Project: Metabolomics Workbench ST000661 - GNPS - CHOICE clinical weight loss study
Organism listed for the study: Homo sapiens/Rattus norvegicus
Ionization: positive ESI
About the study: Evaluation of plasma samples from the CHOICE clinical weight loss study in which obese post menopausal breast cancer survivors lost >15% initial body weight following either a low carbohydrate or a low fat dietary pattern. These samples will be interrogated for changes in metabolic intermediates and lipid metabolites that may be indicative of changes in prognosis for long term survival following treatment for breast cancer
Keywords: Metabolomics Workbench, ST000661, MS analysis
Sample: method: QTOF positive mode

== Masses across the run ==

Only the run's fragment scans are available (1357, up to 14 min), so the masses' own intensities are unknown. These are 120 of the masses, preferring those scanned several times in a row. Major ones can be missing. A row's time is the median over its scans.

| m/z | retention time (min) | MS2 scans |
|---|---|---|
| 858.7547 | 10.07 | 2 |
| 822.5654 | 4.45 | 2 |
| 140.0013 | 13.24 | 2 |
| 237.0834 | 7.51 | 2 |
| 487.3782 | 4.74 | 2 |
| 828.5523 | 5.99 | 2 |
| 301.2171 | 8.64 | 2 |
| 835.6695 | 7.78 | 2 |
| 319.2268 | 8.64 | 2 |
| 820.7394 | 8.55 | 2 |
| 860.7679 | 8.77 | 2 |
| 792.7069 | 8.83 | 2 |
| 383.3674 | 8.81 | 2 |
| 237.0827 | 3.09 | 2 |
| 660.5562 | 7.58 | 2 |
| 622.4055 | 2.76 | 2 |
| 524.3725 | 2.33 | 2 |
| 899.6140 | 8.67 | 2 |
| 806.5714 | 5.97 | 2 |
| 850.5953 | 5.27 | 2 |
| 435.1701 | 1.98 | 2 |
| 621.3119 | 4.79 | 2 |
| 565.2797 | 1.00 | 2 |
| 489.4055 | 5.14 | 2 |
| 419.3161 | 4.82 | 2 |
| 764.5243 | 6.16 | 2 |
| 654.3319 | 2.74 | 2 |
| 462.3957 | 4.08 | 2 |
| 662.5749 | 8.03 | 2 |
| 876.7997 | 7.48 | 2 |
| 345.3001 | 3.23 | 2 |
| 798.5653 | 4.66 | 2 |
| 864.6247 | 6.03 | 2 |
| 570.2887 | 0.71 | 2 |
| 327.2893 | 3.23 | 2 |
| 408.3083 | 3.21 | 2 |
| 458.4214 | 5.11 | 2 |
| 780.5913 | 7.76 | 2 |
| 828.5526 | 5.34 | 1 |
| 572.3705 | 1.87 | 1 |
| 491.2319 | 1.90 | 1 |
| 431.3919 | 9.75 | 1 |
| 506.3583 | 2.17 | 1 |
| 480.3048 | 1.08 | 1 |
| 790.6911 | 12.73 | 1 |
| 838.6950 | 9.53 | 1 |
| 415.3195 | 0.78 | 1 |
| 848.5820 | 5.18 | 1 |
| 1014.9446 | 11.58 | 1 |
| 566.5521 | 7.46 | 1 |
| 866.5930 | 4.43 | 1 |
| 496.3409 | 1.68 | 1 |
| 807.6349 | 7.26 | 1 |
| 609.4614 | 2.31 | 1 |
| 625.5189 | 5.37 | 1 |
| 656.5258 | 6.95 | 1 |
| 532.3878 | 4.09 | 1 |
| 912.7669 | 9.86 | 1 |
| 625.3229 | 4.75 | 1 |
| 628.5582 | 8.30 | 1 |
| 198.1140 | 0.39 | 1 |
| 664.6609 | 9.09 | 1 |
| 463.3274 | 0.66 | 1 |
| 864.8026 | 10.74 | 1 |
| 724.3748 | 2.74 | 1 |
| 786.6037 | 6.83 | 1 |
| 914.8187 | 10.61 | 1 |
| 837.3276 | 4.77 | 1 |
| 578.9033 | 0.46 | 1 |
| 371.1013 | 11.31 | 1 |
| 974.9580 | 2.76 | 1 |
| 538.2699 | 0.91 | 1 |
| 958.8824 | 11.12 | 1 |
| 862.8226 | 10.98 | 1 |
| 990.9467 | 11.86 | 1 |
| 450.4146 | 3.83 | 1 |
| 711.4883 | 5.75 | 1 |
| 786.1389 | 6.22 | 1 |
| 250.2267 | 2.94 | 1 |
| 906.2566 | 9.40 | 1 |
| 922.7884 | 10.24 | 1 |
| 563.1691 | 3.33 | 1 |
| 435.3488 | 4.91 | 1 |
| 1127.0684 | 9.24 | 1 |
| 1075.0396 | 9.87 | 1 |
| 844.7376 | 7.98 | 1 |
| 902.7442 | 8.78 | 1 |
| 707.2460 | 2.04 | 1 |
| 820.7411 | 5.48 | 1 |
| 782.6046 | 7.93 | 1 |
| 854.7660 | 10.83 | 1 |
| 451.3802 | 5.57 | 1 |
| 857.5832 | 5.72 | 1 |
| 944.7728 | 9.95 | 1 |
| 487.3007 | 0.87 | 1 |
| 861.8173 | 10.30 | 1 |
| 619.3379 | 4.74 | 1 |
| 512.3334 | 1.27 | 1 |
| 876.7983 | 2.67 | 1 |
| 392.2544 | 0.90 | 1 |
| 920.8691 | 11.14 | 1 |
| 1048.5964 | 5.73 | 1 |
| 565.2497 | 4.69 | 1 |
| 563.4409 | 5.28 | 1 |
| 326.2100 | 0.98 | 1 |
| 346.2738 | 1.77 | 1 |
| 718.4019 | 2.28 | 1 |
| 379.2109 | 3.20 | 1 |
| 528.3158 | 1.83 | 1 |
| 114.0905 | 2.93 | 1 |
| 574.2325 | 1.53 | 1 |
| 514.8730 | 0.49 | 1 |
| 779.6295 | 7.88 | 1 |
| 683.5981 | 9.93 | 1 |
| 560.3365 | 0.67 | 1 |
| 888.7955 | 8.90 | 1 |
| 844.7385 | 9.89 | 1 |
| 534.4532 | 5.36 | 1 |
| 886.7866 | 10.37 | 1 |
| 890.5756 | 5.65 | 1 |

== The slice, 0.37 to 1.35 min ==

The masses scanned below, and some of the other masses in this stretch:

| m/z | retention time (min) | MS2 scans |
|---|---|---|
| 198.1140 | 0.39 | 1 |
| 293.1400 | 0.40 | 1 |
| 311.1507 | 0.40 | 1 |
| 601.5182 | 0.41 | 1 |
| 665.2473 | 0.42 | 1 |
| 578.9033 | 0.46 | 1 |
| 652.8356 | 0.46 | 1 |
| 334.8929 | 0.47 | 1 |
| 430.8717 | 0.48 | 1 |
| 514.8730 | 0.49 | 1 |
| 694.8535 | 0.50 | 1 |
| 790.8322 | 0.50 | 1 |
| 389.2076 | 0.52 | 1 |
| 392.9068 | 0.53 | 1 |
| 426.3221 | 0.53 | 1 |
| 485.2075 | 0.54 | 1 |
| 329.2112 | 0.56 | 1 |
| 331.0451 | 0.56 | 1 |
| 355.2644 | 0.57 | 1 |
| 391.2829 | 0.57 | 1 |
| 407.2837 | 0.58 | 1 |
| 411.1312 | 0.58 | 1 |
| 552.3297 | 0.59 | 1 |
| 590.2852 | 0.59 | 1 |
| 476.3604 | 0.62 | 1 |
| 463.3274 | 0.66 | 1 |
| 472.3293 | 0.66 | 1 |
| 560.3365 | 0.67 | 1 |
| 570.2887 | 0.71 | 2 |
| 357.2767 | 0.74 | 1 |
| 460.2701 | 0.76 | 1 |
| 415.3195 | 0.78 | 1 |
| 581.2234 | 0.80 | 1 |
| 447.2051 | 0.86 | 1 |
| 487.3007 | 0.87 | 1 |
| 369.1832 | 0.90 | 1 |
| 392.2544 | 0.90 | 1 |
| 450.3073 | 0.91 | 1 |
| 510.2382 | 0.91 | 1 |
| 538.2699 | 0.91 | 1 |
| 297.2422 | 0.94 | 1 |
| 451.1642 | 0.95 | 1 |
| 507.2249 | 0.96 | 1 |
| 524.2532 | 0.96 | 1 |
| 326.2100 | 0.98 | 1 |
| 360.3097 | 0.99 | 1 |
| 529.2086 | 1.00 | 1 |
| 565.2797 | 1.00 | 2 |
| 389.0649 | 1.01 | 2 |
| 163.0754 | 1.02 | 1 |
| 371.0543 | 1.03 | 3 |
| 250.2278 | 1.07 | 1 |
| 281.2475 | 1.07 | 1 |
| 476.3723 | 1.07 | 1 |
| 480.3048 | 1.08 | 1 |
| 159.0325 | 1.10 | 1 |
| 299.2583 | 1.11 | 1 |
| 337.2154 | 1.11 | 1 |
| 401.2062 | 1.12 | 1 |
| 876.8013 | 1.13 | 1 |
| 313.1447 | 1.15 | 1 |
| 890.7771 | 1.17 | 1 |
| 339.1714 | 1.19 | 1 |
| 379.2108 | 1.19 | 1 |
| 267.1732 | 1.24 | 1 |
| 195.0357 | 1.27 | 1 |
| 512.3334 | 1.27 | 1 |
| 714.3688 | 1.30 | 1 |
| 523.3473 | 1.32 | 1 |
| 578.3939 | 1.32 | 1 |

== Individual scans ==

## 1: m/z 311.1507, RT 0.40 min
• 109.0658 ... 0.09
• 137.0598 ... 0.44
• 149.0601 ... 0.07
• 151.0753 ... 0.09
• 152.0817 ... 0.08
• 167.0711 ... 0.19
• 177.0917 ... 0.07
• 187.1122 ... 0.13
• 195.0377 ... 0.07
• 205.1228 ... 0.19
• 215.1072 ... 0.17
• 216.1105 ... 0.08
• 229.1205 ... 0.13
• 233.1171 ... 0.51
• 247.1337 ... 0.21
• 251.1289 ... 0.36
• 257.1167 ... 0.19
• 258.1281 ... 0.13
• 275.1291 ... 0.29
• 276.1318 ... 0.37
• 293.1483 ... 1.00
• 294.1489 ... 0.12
Best ion formula, uncertain: C16H23O6+.
Fragment ions:
275.1291 = C16H19O4+ loss of 2 H2O
257.1167 = C16H17O3+ loss of 3 H2O
251.1289 = C14H19O4+ loss of C2H4O2
247.1337 = C15H19O3+ loss of CH2O2 + H2O
233.1171 = C14H17O3+ loss of C2H6O3
215.1072 = C14H15O2+
205.1228 = C13H17O2+
187.1122 = C13H15O+
177.0917 = C11H13O2+
167.0711 = C9H11O3+
151.0753 = C9H11O2+
149.0601 = C9H9O2+
137.0598 = C8H9O2+
109.0658 = C7H9O+

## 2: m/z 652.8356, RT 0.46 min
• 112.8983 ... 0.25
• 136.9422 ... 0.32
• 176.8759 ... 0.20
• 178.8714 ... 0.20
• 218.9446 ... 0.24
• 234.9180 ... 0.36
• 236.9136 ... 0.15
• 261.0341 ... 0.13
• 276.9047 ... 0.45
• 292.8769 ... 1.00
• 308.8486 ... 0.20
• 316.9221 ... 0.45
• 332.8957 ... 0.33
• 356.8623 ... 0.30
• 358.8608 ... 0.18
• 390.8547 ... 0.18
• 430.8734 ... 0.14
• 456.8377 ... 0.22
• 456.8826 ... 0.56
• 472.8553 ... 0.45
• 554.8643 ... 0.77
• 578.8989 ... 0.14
Likely inorganic or metal-containing ion.

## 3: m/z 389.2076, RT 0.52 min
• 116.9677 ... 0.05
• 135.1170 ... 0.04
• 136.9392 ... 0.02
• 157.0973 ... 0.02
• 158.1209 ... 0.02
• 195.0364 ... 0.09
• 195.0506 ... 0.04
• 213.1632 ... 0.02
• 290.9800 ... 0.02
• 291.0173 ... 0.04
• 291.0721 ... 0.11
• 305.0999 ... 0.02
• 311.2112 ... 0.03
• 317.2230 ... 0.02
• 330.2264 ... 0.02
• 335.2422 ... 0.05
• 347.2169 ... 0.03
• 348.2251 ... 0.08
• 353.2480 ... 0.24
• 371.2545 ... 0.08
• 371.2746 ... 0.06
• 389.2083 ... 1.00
Small ions: 135.1170 C10H15+.

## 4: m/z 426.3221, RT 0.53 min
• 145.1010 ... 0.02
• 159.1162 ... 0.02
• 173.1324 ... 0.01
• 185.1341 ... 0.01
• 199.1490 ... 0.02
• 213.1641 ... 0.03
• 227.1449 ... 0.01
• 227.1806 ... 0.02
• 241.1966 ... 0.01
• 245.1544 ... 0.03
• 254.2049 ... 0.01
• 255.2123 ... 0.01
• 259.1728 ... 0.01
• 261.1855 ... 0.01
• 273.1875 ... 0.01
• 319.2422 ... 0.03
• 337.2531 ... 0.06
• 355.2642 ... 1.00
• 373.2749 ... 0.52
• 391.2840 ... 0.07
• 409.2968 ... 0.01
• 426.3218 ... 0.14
Putatively cholic acid (C24H40O5, [M+NH4]+): C12(C)C(O)CC3C(C(O)CC4CC(O)CCC43C)C1CCC2C(C)CCC(=O)O. Belongs to Lipids and lipid-like molecules / Steroids and steroid derivatives.
Fragment ions:
426.3218 = precursor
391.2840 = C24H39O4+ loss of H2O + NH3
373.2749 = C24H37O3+ loss of 2 H2O + NH3
355.2642 = C24H35O2+
337.2531 = C24H33O+
227.1806 = C17H23+
227.1449 = C16H19O+
213.1641 = C16H21+
199.1490 = C15H19+
173.1324 = C13H17+
159.1162 = C12H15+
145.1010 = C11H13+

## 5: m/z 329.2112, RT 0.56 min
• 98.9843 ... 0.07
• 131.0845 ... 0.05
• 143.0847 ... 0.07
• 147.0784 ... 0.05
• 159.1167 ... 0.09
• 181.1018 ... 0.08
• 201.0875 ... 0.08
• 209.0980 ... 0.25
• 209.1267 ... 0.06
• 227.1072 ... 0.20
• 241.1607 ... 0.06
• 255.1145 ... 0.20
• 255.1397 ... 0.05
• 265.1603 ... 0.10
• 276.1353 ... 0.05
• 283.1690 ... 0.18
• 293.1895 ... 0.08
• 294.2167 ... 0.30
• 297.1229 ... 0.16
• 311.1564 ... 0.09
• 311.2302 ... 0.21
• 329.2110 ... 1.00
Best ion formula, uncertain: C21H29O3+.

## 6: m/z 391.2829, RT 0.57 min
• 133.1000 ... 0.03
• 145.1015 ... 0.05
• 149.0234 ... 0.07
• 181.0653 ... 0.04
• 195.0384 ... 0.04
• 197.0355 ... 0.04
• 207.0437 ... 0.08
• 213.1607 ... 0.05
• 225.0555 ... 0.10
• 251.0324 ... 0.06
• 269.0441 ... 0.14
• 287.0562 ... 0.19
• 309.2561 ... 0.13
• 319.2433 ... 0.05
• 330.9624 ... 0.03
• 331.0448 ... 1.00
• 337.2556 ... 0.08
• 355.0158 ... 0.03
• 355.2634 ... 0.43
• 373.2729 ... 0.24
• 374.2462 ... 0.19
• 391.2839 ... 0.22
Comes out with scan 4, and the two masses fit one molecule, C24H40O5, as [M+NH4]+ there and [M+H-H2O]+ here. The ion is then C24H39O4+.

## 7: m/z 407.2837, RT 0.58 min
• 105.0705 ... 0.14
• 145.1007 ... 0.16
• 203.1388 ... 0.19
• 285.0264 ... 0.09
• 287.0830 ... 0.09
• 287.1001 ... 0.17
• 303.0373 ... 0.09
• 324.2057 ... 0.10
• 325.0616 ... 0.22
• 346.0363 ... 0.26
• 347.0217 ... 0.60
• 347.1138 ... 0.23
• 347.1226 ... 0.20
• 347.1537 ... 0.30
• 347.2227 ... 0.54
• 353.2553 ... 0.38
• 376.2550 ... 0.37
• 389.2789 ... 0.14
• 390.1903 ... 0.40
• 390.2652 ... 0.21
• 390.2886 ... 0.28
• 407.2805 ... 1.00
Small ions: 105.0705 C8H9+.

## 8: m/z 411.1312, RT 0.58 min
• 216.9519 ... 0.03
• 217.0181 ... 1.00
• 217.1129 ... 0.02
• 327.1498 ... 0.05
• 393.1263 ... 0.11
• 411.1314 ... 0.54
Formula candidates: C16H29O8P2+ 0.10.

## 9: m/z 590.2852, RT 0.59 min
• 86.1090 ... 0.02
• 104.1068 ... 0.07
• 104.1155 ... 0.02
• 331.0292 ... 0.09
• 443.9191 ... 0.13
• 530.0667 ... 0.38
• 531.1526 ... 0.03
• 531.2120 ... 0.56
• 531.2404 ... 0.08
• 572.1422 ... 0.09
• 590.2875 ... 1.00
Neutral losses: C3H9N to 531.2120. Small ions: 104.1068 C5H14NO+.

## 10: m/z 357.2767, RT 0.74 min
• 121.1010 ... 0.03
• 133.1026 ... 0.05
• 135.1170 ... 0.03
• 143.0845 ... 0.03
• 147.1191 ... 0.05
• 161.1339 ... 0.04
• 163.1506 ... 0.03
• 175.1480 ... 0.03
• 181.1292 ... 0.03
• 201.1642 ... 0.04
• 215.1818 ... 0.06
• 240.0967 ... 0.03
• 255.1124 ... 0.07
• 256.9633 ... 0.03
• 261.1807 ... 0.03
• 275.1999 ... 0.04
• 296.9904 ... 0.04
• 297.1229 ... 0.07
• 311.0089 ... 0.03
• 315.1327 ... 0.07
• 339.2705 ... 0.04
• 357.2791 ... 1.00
Best ion formula, uncertain: C24H37O2+. A better scan would help confirm this.

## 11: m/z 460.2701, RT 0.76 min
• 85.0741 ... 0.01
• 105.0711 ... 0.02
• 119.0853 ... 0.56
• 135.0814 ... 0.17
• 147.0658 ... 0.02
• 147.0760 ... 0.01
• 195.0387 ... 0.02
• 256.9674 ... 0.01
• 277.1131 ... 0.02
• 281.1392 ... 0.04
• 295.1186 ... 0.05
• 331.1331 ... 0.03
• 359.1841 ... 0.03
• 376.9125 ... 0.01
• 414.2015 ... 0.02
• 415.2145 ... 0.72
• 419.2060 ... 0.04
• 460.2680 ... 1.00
Best ion formula, uncertain: C26H38NO6+.
Fragment ions:
460.2680 = precursor
415.2145 = C24H31O6+ loss of C2H7N
295.1186 = C15H19O6+
281.1392 = C15H21O5+
135.0814 = C9H11O+
119.0853 = C9H11+

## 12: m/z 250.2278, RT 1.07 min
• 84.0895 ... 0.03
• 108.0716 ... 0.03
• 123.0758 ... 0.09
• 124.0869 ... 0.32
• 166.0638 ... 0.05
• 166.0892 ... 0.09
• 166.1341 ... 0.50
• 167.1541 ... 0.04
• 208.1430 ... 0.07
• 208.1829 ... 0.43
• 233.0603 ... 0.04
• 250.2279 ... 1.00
Likely formula C15H27N3 ([M+H]+, ion C15H28N3+).
Fragment ions:
250.2279 = precursor
208.1829 = C12H22N3+ loss of C3H6
167.1541 = C10H19N2+ loss of C5H9N
166.1341 = C9H16N3+ loss of C6H12
124.0869 = C6H10N3+

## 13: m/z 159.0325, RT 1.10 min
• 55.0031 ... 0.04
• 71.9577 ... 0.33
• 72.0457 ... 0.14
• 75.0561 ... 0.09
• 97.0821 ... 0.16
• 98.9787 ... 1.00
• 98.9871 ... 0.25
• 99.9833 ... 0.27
Small ions: 72.0457 C3H6NO+.

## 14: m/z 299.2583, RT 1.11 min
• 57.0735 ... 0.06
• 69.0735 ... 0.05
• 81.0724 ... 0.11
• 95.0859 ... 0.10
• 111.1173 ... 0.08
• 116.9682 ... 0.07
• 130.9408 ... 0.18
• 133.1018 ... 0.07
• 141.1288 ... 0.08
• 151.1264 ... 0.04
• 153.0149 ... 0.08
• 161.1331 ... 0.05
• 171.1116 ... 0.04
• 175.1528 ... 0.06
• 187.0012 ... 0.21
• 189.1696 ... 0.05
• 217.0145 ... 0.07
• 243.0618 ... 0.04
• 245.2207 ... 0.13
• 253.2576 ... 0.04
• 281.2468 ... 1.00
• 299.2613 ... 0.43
Likely formula C18H34O3 ([M+H]+, ion C18H35O3+). A better scan would help confirm this.
Fragment ions:
299.2613 = precursor
281.2468 = C18H33O2+ loss of H2O
161.1331 = C12H17+
141.1288 = C9H17O+
133.1018 = C10H13+
111.1173 = C8H15+
95.0859 = C7H11+

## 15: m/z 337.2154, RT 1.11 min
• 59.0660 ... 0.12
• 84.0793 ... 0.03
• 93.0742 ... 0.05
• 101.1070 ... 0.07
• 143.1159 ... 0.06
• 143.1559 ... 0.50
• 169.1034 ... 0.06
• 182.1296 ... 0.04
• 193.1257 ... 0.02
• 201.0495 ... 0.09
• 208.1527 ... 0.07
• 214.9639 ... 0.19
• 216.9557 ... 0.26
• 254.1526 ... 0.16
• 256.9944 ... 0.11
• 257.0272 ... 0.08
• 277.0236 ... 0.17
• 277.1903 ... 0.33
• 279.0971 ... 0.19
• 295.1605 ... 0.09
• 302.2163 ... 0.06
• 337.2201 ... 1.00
Elutes with scan 14, and the two masses fit one molecule, C18H34O3, as [M+H]+ there and [M+K]+ here. From this scan alone: Small ions: 143.1559 C8H19N2+, 101.1070 C5H13N2+.

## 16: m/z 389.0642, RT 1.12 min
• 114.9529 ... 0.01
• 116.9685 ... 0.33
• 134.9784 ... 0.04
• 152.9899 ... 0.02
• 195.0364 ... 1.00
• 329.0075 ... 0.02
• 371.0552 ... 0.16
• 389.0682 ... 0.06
Possibly a dimer of the ion at 195.0364. Neutral losses: H2O to 371.0552.

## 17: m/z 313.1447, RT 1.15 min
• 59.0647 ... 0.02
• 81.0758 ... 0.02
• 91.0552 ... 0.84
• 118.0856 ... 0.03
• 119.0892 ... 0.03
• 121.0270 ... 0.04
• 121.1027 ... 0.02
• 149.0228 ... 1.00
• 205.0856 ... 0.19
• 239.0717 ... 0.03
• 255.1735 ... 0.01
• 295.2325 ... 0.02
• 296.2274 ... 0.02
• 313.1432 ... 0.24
Tentatively Benzyl butyl phthalate, CCCCOC(=O)c1ccccc1C(=O)OCc1ccccc1 or a related isomer (C19H20O4, [M+H]+). Likely class: Benzene and substituted derivatives.
Fragment ions:
313.1432 = precursor
205.0856 = C12H13O3+
149.0228 = C8H5O3+
91.0552 = C7H7+

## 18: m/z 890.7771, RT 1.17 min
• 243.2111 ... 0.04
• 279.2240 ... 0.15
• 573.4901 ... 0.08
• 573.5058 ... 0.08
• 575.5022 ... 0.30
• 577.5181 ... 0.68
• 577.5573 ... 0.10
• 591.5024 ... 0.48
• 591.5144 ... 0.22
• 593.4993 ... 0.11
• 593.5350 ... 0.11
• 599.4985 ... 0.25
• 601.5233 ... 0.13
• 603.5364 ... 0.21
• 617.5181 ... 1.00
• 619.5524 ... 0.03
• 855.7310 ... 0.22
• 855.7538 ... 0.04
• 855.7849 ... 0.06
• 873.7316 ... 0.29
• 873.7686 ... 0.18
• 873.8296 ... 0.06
Best ion formula, uncertain: C55H104NO7+. Likely class: Glycerolipids.
Fragment ions:
617.5181 = C39H69O5+
603.5364 = C39H71O4+
601.5233 = C39H69O4+
593.4993 = C36H67NO5+•
591.5024 = C37H67O5+
577.5573 = C38H73O3+
577.5181 = C37H69O4+
575.5022 = C37H67O4+
573.4901 = C37H65O4+
243.2111 = C18H27+

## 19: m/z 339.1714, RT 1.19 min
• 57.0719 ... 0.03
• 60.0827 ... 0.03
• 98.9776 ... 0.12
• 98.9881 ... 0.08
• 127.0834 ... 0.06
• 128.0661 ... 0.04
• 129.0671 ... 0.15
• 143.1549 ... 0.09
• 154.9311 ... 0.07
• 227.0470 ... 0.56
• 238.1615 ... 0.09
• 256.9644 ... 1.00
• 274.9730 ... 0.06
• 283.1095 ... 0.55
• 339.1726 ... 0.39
Neutral losses: C4H8 to 283.1095. Small ions: 143.1549 C8H19N2+.

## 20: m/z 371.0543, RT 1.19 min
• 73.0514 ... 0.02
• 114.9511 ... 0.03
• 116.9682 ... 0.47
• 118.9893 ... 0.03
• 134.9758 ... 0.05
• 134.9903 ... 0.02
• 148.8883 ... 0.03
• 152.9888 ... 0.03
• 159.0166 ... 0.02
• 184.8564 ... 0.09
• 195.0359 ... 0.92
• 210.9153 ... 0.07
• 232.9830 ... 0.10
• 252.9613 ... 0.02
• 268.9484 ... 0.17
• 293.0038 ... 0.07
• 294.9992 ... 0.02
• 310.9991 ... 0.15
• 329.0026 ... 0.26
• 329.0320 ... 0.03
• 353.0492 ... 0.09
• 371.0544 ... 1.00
Likely metal adduct ion.

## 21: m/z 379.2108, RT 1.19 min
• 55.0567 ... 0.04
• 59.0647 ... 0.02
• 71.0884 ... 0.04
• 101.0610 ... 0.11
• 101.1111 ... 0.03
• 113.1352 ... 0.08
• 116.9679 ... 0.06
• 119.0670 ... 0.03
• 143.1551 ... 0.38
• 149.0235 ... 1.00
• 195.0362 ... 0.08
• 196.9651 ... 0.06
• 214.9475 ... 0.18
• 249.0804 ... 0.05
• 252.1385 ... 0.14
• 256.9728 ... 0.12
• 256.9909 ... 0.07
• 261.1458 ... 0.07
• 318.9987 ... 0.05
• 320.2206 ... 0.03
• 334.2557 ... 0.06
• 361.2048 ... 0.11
Likely formula C21H30O6 ([M+H]+, ion C21H31O6+). A better scan would help confirm this.
Fragment ions:
361.2048 = C21H29O5+ loss of H2O
149.0235 = C8H5O3+
101.0610 = C5H9O2+

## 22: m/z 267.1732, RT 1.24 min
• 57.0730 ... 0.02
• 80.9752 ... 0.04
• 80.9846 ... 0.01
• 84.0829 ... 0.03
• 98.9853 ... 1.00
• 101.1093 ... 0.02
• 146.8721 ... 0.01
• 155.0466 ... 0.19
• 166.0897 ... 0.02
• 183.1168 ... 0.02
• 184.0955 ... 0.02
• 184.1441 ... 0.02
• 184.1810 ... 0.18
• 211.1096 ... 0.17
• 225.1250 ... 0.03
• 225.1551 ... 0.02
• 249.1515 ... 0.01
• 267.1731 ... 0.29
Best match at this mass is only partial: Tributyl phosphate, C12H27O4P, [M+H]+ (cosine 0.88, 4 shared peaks). Formula candidates: C12H28O4P+ 0.28.

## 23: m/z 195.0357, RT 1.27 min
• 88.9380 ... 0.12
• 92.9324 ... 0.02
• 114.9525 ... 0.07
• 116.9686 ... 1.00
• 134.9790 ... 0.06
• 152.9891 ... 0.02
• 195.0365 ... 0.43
Likely inorganic or metal-containing ion.

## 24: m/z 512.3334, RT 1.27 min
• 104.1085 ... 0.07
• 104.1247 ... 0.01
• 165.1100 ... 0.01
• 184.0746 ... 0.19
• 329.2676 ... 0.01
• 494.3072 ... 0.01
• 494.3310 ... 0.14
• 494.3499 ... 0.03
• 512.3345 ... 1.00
Likely formula C24H50NO8P ([M+H]+, ion C24H51NO8P+). A better scan would help confirm this.
Fragment ions:
512.3345 = precursor
329.2676 = C19H37O4+
184.0746 = C5H15NO4P+
104.1085 = C5H14NO+

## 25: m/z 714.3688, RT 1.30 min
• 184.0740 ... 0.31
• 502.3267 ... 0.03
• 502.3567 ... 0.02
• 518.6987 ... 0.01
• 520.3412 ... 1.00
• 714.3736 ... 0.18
Formula candidates: C35H56NO14+ 0.09.

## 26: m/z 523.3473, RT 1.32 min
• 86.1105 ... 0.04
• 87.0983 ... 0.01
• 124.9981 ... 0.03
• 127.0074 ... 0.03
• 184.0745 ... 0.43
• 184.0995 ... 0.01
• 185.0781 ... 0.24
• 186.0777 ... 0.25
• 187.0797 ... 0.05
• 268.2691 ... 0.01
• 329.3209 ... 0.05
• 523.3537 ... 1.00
A weak lead: LPC 17:2, C25H48NO7P, [M+NH4]+. A better scan would help confirm this.
Fragment ions:
523.3537 = precursor
329.3209 = C24H41+
186.0777 = C8H12NO4+
184.0745 = C5H15NO4P+
124.9981 = C4HN2O3+

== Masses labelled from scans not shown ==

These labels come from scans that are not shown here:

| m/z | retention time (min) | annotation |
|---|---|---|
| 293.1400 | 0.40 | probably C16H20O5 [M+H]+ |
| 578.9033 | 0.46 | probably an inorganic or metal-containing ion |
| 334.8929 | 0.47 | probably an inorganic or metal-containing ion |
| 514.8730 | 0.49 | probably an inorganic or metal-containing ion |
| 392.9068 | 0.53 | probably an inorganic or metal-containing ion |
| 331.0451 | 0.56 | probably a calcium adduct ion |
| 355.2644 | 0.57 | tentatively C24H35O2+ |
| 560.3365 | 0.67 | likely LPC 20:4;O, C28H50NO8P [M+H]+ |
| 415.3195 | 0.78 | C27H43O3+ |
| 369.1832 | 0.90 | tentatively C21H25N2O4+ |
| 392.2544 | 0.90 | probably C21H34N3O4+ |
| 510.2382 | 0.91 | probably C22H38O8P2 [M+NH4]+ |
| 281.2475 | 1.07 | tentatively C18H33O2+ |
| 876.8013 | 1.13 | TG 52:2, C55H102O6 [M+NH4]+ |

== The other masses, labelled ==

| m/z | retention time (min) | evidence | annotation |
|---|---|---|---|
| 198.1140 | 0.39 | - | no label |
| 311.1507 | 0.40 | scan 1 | tentatively C16H23O6+ |
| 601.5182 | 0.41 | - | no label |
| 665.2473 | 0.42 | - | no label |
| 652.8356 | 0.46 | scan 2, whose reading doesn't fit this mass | no label |
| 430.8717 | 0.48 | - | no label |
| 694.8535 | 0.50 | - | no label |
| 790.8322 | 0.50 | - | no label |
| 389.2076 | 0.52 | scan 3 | no label |
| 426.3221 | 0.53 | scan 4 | putatively cholic acid, C24H40O5 [M+NH4]+ |
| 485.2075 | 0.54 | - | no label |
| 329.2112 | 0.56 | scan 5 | tentatively C21H29O3+ |
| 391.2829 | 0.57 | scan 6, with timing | probably [M+H-H2O]+ of the molecule that gives 426.3221 (putatively cholic acid) |
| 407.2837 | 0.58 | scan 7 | no label |
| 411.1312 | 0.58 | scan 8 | no label |
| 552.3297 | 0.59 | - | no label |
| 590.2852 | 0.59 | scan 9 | no label |
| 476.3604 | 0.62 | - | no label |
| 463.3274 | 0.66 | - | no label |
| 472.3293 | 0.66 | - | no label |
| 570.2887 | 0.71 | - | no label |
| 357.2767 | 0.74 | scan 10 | tentatively C24H37O2+ |
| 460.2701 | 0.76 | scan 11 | tentatively C26H38NO6+ |
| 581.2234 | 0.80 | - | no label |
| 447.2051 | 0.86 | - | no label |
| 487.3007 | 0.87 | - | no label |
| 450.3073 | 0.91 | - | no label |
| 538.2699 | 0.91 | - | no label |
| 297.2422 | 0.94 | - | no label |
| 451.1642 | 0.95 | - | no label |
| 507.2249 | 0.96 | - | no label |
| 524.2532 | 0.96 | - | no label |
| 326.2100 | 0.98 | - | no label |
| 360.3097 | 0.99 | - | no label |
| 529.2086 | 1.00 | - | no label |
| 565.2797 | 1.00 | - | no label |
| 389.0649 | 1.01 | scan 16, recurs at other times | no label (perhaps background, or a peak's tail) |
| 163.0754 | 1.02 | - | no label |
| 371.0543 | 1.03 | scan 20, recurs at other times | probably a metal adduct ion (perhaps background, or a peak's tail) |
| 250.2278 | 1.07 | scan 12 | probably C15H27N3 [M+H]+ |
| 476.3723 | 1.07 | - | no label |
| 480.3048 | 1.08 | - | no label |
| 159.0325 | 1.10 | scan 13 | no label |
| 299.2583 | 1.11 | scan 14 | probably C18H34O3 [M+H]+ |
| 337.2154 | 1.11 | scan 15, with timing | probably [M+K]+ of the molecule that gives 299.2583 (C18H34O3) |
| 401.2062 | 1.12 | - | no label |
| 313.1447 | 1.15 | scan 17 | tentatively Benzyl butyl phthalate or an isomer, C19H20O4 [M+H]+, usually a lab contaminant |
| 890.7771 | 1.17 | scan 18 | tentatively C55H104NO7+ |
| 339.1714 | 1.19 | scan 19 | no label |
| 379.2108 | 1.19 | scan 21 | probably C21H30O6 [M+H]+ |
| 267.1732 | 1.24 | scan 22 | no label |
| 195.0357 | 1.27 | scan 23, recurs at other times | probably an inorganic or metal-containing ion (perhaps background, or a peak's tail) |
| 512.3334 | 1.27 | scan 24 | probably C24H50NO8P [M+H]+ |
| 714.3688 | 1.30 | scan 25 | no label |
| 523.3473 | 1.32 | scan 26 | tentatively LPC 17:2, C25H48NO7P [M+NH4]+ |
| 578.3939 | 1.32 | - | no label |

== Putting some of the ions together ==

- At 0.53 min, 2 masses probably come from one molecule, putatively cholic acid (C24H40O5): 426.3221 [M+NH4]+ and 391.2829 [M+H-H2O]+.
- At 1.11 min, 2 masses probably come from one molecule, C18H34O3: 299.2583 [M+H]+ and 337.2154 [M+K]+.